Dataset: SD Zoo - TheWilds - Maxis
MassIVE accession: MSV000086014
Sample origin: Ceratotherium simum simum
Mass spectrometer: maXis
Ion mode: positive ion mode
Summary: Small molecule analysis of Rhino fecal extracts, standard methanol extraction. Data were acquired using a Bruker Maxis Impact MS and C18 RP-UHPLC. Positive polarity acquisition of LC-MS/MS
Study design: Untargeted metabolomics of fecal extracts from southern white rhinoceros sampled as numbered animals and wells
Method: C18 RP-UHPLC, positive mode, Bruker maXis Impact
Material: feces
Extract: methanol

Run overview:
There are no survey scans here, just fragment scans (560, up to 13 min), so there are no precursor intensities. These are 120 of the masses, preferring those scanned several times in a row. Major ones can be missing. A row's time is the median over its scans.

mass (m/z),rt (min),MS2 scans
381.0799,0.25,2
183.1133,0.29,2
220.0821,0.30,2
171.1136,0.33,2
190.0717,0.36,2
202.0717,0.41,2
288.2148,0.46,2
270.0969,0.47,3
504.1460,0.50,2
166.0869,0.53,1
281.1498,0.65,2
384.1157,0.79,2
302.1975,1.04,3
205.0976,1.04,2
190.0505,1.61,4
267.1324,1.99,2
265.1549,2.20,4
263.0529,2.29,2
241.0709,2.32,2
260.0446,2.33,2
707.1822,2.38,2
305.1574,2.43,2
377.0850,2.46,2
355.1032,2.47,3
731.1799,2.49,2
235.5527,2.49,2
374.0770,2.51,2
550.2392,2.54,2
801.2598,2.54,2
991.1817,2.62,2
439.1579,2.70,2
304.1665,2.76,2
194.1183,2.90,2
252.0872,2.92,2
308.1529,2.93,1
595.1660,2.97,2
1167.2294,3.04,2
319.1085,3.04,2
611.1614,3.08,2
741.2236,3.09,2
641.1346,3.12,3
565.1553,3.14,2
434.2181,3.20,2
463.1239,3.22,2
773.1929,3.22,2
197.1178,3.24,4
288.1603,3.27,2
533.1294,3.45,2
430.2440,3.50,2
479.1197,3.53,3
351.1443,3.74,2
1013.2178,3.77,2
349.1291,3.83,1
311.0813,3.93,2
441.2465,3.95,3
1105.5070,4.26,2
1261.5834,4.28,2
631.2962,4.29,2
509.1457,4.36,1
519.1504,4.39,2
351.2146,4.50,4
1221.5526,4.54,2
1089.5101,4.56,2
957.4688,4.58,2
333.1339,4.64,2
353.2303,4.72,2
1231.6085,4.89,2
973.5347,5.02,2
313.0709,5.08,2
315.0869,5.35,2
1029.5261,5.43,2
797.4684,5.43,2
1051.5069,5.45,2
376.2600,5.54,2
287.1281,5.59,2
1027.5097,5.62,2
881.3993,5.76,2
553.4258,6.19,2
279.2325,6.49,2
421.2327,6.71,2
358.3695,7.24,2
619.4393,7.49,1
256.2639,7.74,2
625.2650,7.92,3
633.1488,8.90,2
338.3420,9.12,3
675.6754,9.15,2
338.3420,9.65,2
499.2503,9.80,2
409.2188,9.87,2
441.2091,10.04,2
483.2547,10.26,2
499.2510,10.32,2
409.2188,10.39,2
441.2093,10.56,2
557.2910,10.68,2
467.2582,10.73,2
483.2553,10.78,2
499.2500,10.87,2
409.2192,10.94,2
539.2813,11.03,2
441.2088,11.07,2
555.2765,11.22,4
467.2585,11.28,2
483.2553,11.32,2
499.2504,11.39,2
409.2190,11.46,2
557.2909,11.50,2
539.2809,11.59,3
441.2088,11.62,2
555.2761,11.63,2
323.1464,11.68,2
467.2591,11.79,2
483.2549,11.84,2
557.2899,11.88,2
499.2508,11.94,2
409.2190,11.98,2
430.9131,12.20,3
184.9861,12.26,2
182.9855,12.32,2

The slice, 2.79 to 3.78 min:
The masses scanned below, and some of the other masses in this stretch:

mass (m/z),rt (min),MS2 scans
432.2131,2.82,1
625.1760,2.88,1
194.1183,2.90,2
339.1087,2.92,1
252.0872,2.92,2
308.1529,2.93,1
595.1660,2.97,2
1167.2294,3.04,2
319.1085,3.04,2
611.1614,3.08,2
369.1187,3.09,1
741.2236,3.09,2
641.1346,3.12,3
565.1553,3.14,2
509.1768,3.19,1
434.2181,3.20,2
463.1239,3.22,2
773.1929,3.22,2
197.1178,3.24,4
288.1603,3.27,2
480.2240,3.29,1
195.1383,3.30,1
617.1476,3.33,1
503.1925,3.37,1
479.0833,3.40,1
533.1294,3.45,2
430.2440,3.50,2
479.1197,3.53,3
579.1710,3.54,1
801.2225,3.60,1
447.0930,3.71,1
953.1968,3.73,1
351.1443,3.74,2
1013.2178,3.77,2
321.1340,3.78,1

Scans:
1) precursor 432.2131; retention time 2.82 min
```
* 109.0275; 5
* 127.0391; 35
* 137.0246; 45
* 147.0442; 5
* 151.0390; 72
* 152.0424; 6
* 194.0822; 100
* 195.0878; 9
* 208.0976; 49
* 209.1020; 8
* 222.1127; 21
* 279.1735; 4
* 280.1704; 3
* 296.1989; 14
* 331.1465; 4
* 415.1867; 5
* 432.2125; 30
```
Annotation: Likely formula C22H29N3O6 ([M+H]+, ion C22H30N3O6+). Class: Benzene and substituted derivatives.
Candidates for C22H29N3O6 [M+H]+, with the chance of each: COc1ccc(O)c(C(=O)NCCCNCCCCNC(=O)c2cc(O)ccc2O)c1 (in silico) 5%; COc1cccc(C(=O)NCCCCNCCCNC(=O)c2cccc(O)c2O)c1O (in silico) 4%; COc1cccc(C(=O)NCCCNCCCCNC(=O)c2cccc(O)c2O)c1O (in silico) 3%; something else 88%
Annotated peaks: 432.2125 precursor; 415.1867 C22H27N2O6+ loss of NH3; 331.1465 C21H19N2O2+; 296.1989 C15H26N3O3+; 222.1127 C12H16NO3+; 208.0976 C11H14NO3+; 194.0822 C10H12NO3+; 151.0390 C8H7O3+; 147.0442 C9H7O2+; 137.0246 C7H5O3+; 127.0391 C6H7O3+

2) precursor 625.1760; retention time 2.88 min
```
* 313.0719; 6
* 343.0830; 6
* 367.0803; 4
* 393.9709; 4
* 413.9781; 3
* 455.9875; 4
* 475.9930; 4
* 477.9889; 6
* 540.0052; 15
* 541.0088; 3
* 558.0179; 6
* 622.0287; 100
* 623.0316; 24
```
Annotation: Ion formula C28H33O16+; adduct and structure open. Much of the strong signal is not assigned to this ion.

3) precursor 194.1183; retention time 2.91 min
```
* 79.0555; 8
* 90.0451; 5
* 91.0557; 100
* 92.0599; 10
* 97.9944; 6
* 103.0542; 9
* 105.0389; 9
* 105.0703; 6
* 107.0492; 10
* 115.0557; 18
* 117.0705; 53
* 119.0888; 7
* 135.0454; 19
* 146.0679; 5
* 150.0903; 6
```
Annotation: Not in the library, but it fragments like 3-methoxytyramine (COc1cc(CCN)ccc1O) offset by +26.0157 = +C2H2. Formula C11H15NO2, [M+H]+. Most simply C2H2 more (two carbons and a double bond), position undetermined. The formula is firmer than the structure.
Annotated peaks: 135.0454 C8H7O2+ loss of C3H9N; 117.0705 C9H9+ loss of C2H7NO2; 115.0557 C9H7+; 107.0492 C7H7O+ loss of C4H9NO; 105.0703 C8H9+ loss of C3H7NO2; 103.0542 C8H7+ loss of C3H9NO2; 91.0557 C7H7+; 79.0555 C6H7+

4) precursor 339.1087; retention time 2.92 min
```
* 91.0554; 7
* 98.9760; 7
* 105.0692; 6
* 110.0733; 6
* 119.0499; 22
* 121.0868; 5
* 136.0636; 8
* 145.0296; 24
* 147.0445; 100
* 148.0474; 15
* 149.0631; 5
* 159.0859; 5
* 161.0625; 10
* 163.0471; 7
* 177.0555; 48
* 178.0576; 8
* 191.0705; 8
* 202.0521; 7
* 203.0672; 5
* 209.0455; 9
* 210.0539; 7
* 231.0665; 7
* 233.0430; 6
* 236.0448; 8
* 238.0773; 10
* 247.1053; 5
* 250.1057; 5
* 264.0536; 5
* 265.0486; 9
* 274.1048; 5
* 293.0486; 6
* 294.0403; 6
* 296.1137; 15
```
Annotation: Likely formula C16H18O8 ([M+H]+, ion C16H19O8+).
Annotated peaks: 231.0665 C13H11O4+; 209.0455 C10H9O5+; 191.0705 C11H11O3+; 177.0555 C10H9O3+; 147.0445 C9H7O2+; 145.0296 C9H5O2+; 121.0868 C5H13O3+; 119.0499 C8H7O+; 91.0554 C7H7+

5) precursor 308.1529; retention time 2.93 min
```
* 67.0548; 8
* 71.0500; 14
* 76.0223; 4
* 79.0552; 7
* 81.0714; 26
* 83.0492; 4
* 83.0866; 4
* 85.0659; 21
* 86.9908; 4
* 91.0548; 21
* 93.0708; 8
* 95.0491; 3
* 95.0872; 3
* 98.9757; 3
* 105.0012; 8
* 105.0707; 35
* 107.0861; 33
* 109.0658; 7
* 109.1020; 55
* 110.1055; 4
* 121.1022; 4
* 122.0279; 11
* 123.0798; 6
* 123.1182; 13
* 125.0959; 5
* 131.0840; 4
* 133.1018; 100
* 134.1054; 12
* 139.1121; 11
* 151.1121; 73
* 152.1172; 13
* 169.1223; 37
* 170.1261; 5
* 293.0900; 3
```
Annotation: Likely formula C13H25NO5S ([M+H]+, ion C13H26NO5S+). Class: Carboxylic acids and derivatives.
Annotated peaks: 169.1223 C10H17O2+; 151.1121 C10H15O+; 139.1121 C9H15O+; 133.1018 C10H13+; 125.0959 C8H13O+; 123.1182 C9H15+; 122.0279 C3H8NO2S+; 121.1022 C9H13+; 109.1020 C8H13+; 109.0658 C7H9O+; 107.0861 C8H11+; 105.0707 C8H9+; 105.0012 C3H5O2S+; 93.0708 C7H9+; 91.0548 C7H7+; 85.0659 C5H9O+; 83.0492 C5H7O+; 79.0552 C6H7+; 71.0500 C4H7O+; 67.0548 C5H7+

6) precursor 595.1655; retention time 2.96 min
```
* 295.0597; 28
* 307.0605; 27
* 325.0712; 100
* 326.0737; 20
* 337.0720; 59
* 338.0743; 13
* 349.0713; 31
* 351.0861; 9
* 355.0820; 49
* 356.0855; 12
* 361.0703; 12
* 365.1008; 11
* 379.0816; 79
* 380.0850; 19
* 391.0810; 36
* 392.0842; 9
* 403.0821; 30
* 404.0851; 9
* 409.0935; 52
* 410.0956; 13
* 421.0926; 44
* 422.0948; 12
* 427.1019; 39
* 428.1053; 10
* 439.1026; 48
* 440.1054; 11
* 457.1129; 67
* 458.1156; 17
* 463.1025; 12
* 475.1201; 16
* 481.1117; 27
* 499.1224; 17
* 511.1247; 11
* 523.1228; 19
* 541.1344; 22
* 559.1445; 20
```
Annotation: Vicenin 2, C27H30O15, [M+H]+, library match (level 2). SMILES O=c1cc(-c2ccc(O)cc2)oc2c(C3OC(CO)C(O)C(O)C3O)c(O)c(C3OC(CO)C(O)C(O)C3O)c(O)c12 The spectrum does not separate it from 5,7-dihydroxy-3-(4-hydroxyphenyl)-6,8-bis[3,4,5-trihydroxy-6-(hydroxymethyl)oxan-2-yl]chromen-4-one (O=c1c(-c2ccc(O)cc2)coc2c(C3OC(CO)C(O)C(O)C3O)c(O)c(C3OC(CO)C(O)C(O)C3O)c(O)c12). (Flavonoids).
Annotated peaks: 559.1445 C27H27O13+ loss of 2 H2O; 541.1344 C27H25O12+ loss of 3 H2O; 511.1247 C26H23O11+; 463.1025 C25H19O9+; 457.1129 C23H21O10+; 355.0820 C19H15O7+; 337.0720 C19H13O6+; 325.0712 C18H13O6+; 307.0605 C18H11O5+

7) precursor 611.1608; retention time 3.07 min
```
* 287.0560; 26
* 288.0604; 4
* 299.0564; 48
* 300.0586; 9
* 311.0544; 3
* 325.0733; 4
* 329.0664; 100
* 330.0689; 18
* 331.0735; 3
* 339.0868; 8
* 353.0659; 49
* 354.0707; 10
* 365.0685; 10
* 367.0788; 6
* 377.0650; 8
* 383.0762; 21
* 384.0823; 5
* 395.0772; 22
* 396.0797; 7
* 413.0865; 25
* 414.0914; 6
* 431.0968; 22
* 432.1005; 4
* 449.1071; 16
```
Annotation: Ion formula C27H31O16+; adduct and structure open. Class: Flavonoids.
Annotated peaks: 413.0865 C21H17O9+; 383.0762 C20H15O8+; 353.0659 C19H13O7+; 339.0868 C19H15O6+; 329.0664 C17H13O7+; 325.0733 C18H13O6+; 299.0564 C16H11O6+; 287.0560 C15H11O6+

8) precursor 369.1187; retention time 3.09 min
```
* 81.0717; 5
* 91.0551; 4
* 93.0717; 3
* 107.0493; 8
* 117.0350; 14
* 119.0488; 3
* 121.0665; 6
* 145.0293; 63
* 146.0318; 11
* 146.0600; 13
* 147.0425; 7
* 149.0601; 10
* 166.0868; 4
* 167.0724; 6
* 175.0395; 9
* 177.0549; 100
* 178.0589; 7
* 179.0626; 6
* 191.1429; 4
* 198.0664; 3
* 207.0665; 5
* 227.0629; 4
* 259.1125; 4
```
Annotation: [M+H]+ of C17H20O9. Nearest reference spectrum 4-Feruloylquinic acid, COc1cc(C=CC(=O)OC2C(O)CC(O)(C(=O)O)CC2O)ccc1O; the fit is partial, so an isomer is as likely. The isomer 3-O-Feruloylquinic acid (COc1cc(C=CC(=O)OC2CC(O)(C(=O)O)CC(O)C2O)ccc1O) fits about as well. Compound class: Organooxygen compounds.
Annotated peaks: 177.0549 C10H9O3+; 149.0601 C9H9O2+; 145.0293 C9H5O2+; 117.0350 C8H5O+

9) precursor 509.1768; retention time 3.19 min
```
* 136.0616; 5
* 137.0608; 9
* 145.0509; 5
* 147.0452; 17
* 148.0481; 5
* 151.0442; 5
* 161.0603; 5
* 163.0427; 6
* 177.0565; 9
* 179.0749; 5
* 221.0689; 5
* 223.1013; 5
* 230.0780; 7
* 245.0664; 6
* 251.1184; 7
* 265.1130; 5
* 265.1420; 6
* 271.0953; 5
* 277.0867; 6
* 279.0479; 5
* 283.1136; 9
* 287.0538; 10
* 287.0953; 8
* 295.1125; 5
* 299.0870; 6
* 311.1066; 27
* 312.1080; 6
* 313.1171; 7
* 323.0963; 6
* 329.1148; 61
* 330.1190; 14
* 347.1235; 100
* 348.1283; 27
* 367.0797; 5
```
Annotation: Losses from the precursor: C6H10O5 to 347.1235, C6H12O6 to 329.1148.

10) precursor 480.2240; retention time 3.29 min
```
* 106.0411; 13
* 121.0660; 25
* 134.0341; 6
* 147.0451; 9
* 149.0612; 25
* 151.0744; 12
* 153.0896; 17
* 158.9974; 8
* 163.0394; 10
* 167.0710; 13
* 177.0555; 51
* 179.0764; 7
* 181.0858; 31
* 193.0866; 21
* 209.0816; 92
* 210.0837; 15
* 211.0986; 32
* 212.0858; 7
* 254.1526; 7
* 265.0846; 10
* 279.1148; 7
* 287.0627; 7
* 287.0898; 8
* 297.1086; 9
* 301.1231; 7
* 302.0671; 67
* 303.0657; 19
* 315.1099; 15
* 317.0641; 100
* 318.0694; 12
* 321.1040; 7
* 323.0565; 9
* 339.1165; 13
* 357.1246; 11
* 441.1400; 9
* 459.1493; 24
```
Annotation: Likely formula C24H30O9 ([M+NH4]+, ion C24H34NO9+).

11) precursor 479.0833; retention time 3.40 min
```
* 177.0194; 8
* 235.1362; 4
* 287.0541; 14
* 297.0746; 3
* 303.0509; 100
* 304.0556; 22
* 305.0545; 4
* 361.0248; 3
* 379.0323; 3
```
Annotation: [M+H]+ of C21H18O13; a weak lead is Quercetin-3-O-glucuronide, O=C(O)C1OC(Oc2c(-c3ccc(O)c(O)c3)oc3cc(O)cc(O)c3c2=O)C(O)C(O)C1O or something close to it. Class: Flavonoids.
Candidates for C21H18O13 [M+H]+, with the chance of each: Quercetin-3-O-glucuronide, O=C(O)C1OC(Oc2c(-c3ccc(O)c(O)c3)oc3cc(O)cc(O)c3c2=O)C(O)C(O)C1O 10%; Quercetin 7-glucuronide, O=C(O)C1OC(Oc2cc(O)c3c(=O)c(O)c(-c4ccc(O)c(O)c4)oc3c2)C(O)C(O)C1O 4%; something else 86%
Annotated peaks: 303.0509 C15H11O7+; 177.0194 C9H5O4+

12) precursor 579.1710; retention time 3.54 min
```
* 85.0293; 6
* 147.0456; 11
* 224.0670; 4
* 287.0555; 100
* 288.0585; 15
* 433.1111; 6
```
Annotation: Likely Kaempferitrin, CC1OC(Oc2cc(O)c3c(=O)c(OC4OC(C)C(O)C(O)C4O)c(-c4ccc(O)cc4)oc3c2)C(O)C(O)C1O or a close isomer (C27H30O14, [M+H]+). Class: Flavonoids.
Candidates for C27H30O14 [M+H]+, with the chance of each: Kaempferitrin, CC1OC(Oc2cc(O)c3c(=O)c(OC4OC(C)C(O)C(O)C4O)c(-c4ccc(O)cc4)oc3c2)C(O)C(O)C1O 18%; something else 82%
Annotated peaks: 287.0555 C15H11O6+; 147.0456 C9H7O2+; 85.0293 C4H5O2+

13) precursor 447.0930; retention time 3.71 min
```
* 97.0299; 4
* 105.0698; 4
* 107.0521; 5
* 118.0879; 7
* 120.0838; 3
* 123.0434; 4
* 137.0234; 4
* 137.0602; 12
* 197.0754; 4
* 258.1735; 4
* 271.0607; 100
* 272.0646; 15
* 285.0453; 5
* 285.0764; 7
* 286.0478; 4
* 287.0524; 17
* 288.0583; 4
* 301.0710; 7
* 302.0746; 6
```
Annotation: Likely apigenin-7-O-glucuronide, O=C(O)C1OC(Oc2cc(O)c3c(=O)cc(-c4ccc(O)cc4)oc3c2)C(O)C(O)C1O or a close isomer (C21H18O11, [M+H]+). Class: Flavonoids.
Candidates for C21H18O11 [M+H]+, with the chance of each: apigenin-7-O-glucuronide, O=C(O)C1OC(Oc2cc(O)c3c(=O)cc(-c4ccc(O)cc4)oc3c2)C(O)C(O)C1O 17%; baicalin, O=C(O)C1OC(Oc2cc3oc(-c4ccccc4)cc(=O)c3c(O)c2O)C(O)C(O)C1O 8%; something else 75%
Annotated peaks: 301.0710 C16H13O6+; 285.0764 C16H13O5+; 271.0607 C15H11O5+; 137.0602 C8H9O2+; 105.0698 C8H9+

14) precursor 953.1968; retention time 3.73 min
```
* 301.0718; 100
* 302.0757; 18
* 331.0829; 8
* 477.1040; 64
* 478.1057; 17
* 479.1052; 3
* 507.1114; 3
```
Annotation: Best ion formula, uncertain: C44H41O24+.
Annotated peaks: 477.1040 C22H21O12+; 331.0829 C17H15O7+; 301.0718 C16H13O6+

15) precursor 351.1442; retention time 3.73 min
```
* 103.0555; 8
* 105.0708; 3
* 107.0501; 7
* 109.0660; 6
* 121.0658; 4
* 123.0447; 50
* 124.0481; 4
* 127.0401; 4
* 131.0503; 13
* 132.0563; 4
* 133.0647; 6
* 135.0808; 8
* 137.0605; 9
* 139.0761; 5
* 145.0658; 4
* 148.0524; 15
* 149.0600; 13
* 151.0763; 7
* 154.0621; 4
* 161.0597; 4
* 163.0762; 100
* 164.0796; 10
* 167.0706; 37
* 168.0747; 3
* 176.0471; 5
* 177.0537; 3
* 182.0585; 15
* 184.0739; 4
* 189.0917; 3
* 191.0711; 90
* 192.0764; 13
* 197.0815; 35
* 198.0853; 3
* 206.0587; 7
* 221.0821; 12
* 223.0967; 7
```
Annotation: Likely formula C18H22O7 ([M+H]+, ion C18H23O7+).
Annotated peaks: 223.0967 C12H15O4+; 221.0821 C12H13O4+; 197.0815 C10H13O4+; 191.0711 C11H11O3+; 182.0585 C9H10O4+•; 167.0706 C9H11O3+; 163.0762 C10H11O2+; 151.0763 C9H11O2+; 149.0600 C9H9O2+; 148.0524 C9H8O2+•; 145.0658 C10H9O+; 139.0761 C8H11O2+; 137.0605 C8H9O2+; 135.0808 C9H11O+; 133.0647 C9H9O+; 131.0503 C9H7O+; 127.0401 C6H7O3+; 123.0447 C7H7O2+; 121.0658 C8H9O+; 109.0660 C7H9O+; 107.0501 C7H7O+; 103.0555 C8H7+

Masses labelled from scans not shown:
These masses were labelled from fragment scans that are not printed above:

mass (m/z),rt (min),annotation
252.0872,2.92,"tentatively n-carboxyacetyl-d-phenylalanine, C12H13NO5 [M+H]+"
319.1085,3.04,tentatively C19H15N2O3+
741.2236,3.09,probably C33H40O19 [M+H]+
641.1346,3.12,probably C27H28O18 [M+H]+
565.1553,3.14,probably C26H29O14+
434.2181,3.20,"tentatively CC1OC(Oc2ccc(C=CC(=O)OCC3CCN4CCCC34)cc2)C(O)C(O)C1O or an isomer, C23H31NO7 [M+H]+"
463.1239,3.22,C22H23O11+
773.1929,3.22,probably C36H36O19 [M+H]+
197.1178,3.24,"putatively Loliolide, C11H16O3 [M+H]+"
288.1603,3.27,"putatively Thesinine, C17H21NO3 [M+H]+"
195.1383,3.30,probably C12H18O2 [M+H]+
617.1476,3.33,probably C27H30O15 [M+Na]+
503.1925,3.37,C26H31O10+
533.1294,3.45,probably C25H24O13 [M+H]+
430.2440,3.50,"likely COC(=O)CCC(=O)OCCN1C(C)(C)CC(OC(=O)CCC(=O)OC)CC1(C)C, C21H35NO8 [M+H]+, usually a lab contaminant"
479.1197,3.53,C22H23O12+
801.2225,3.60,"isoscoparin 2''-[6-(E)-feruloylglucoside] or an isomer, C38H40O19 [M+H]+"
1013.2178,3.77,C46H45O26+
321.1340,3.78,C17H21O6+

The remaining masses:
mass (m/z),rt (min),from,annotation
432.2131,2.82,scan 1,probably C22H29N3O6 [M+H]+
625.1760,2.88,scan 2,probably C28H33O16+ (the spectrum may be mixed)
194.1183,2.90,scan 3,probably C11H15NO2 [M+H]+
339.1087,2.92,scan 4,probably C16H18O8 [M+H]+
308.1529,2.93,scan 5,probably C13H25NO5S [M+H]+
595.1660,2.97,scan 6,"putatively Vicenin 2 or an isomer, C27H30O15 [M+H]+"
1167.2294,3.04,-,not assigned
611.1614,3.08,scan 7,C27H31O16+
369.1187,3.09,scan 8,"tentatively 4-Feruloylquinic acid or an isomer, C17H20O9 [M+H]+"
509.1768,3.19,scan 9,not assigned
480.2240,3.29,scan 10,probably C24H30O9 [M+NH4]+
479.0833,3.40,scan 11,"tentatively Quercetin-3-O-glucuronide or an isomer, C21H18O13 [M+H]+"
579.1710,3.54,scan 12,"likely Kaempferitrin or an isomer, C27H30O14 [M+H]+"
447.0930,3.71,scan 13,"likely apigenin-7-O-glucuronide or an isomer, C21H18O11 [M+H]+"
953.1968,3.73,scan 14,tentatively C44H41O24+
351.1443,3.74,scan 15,probably C18H22O7 [M+H]+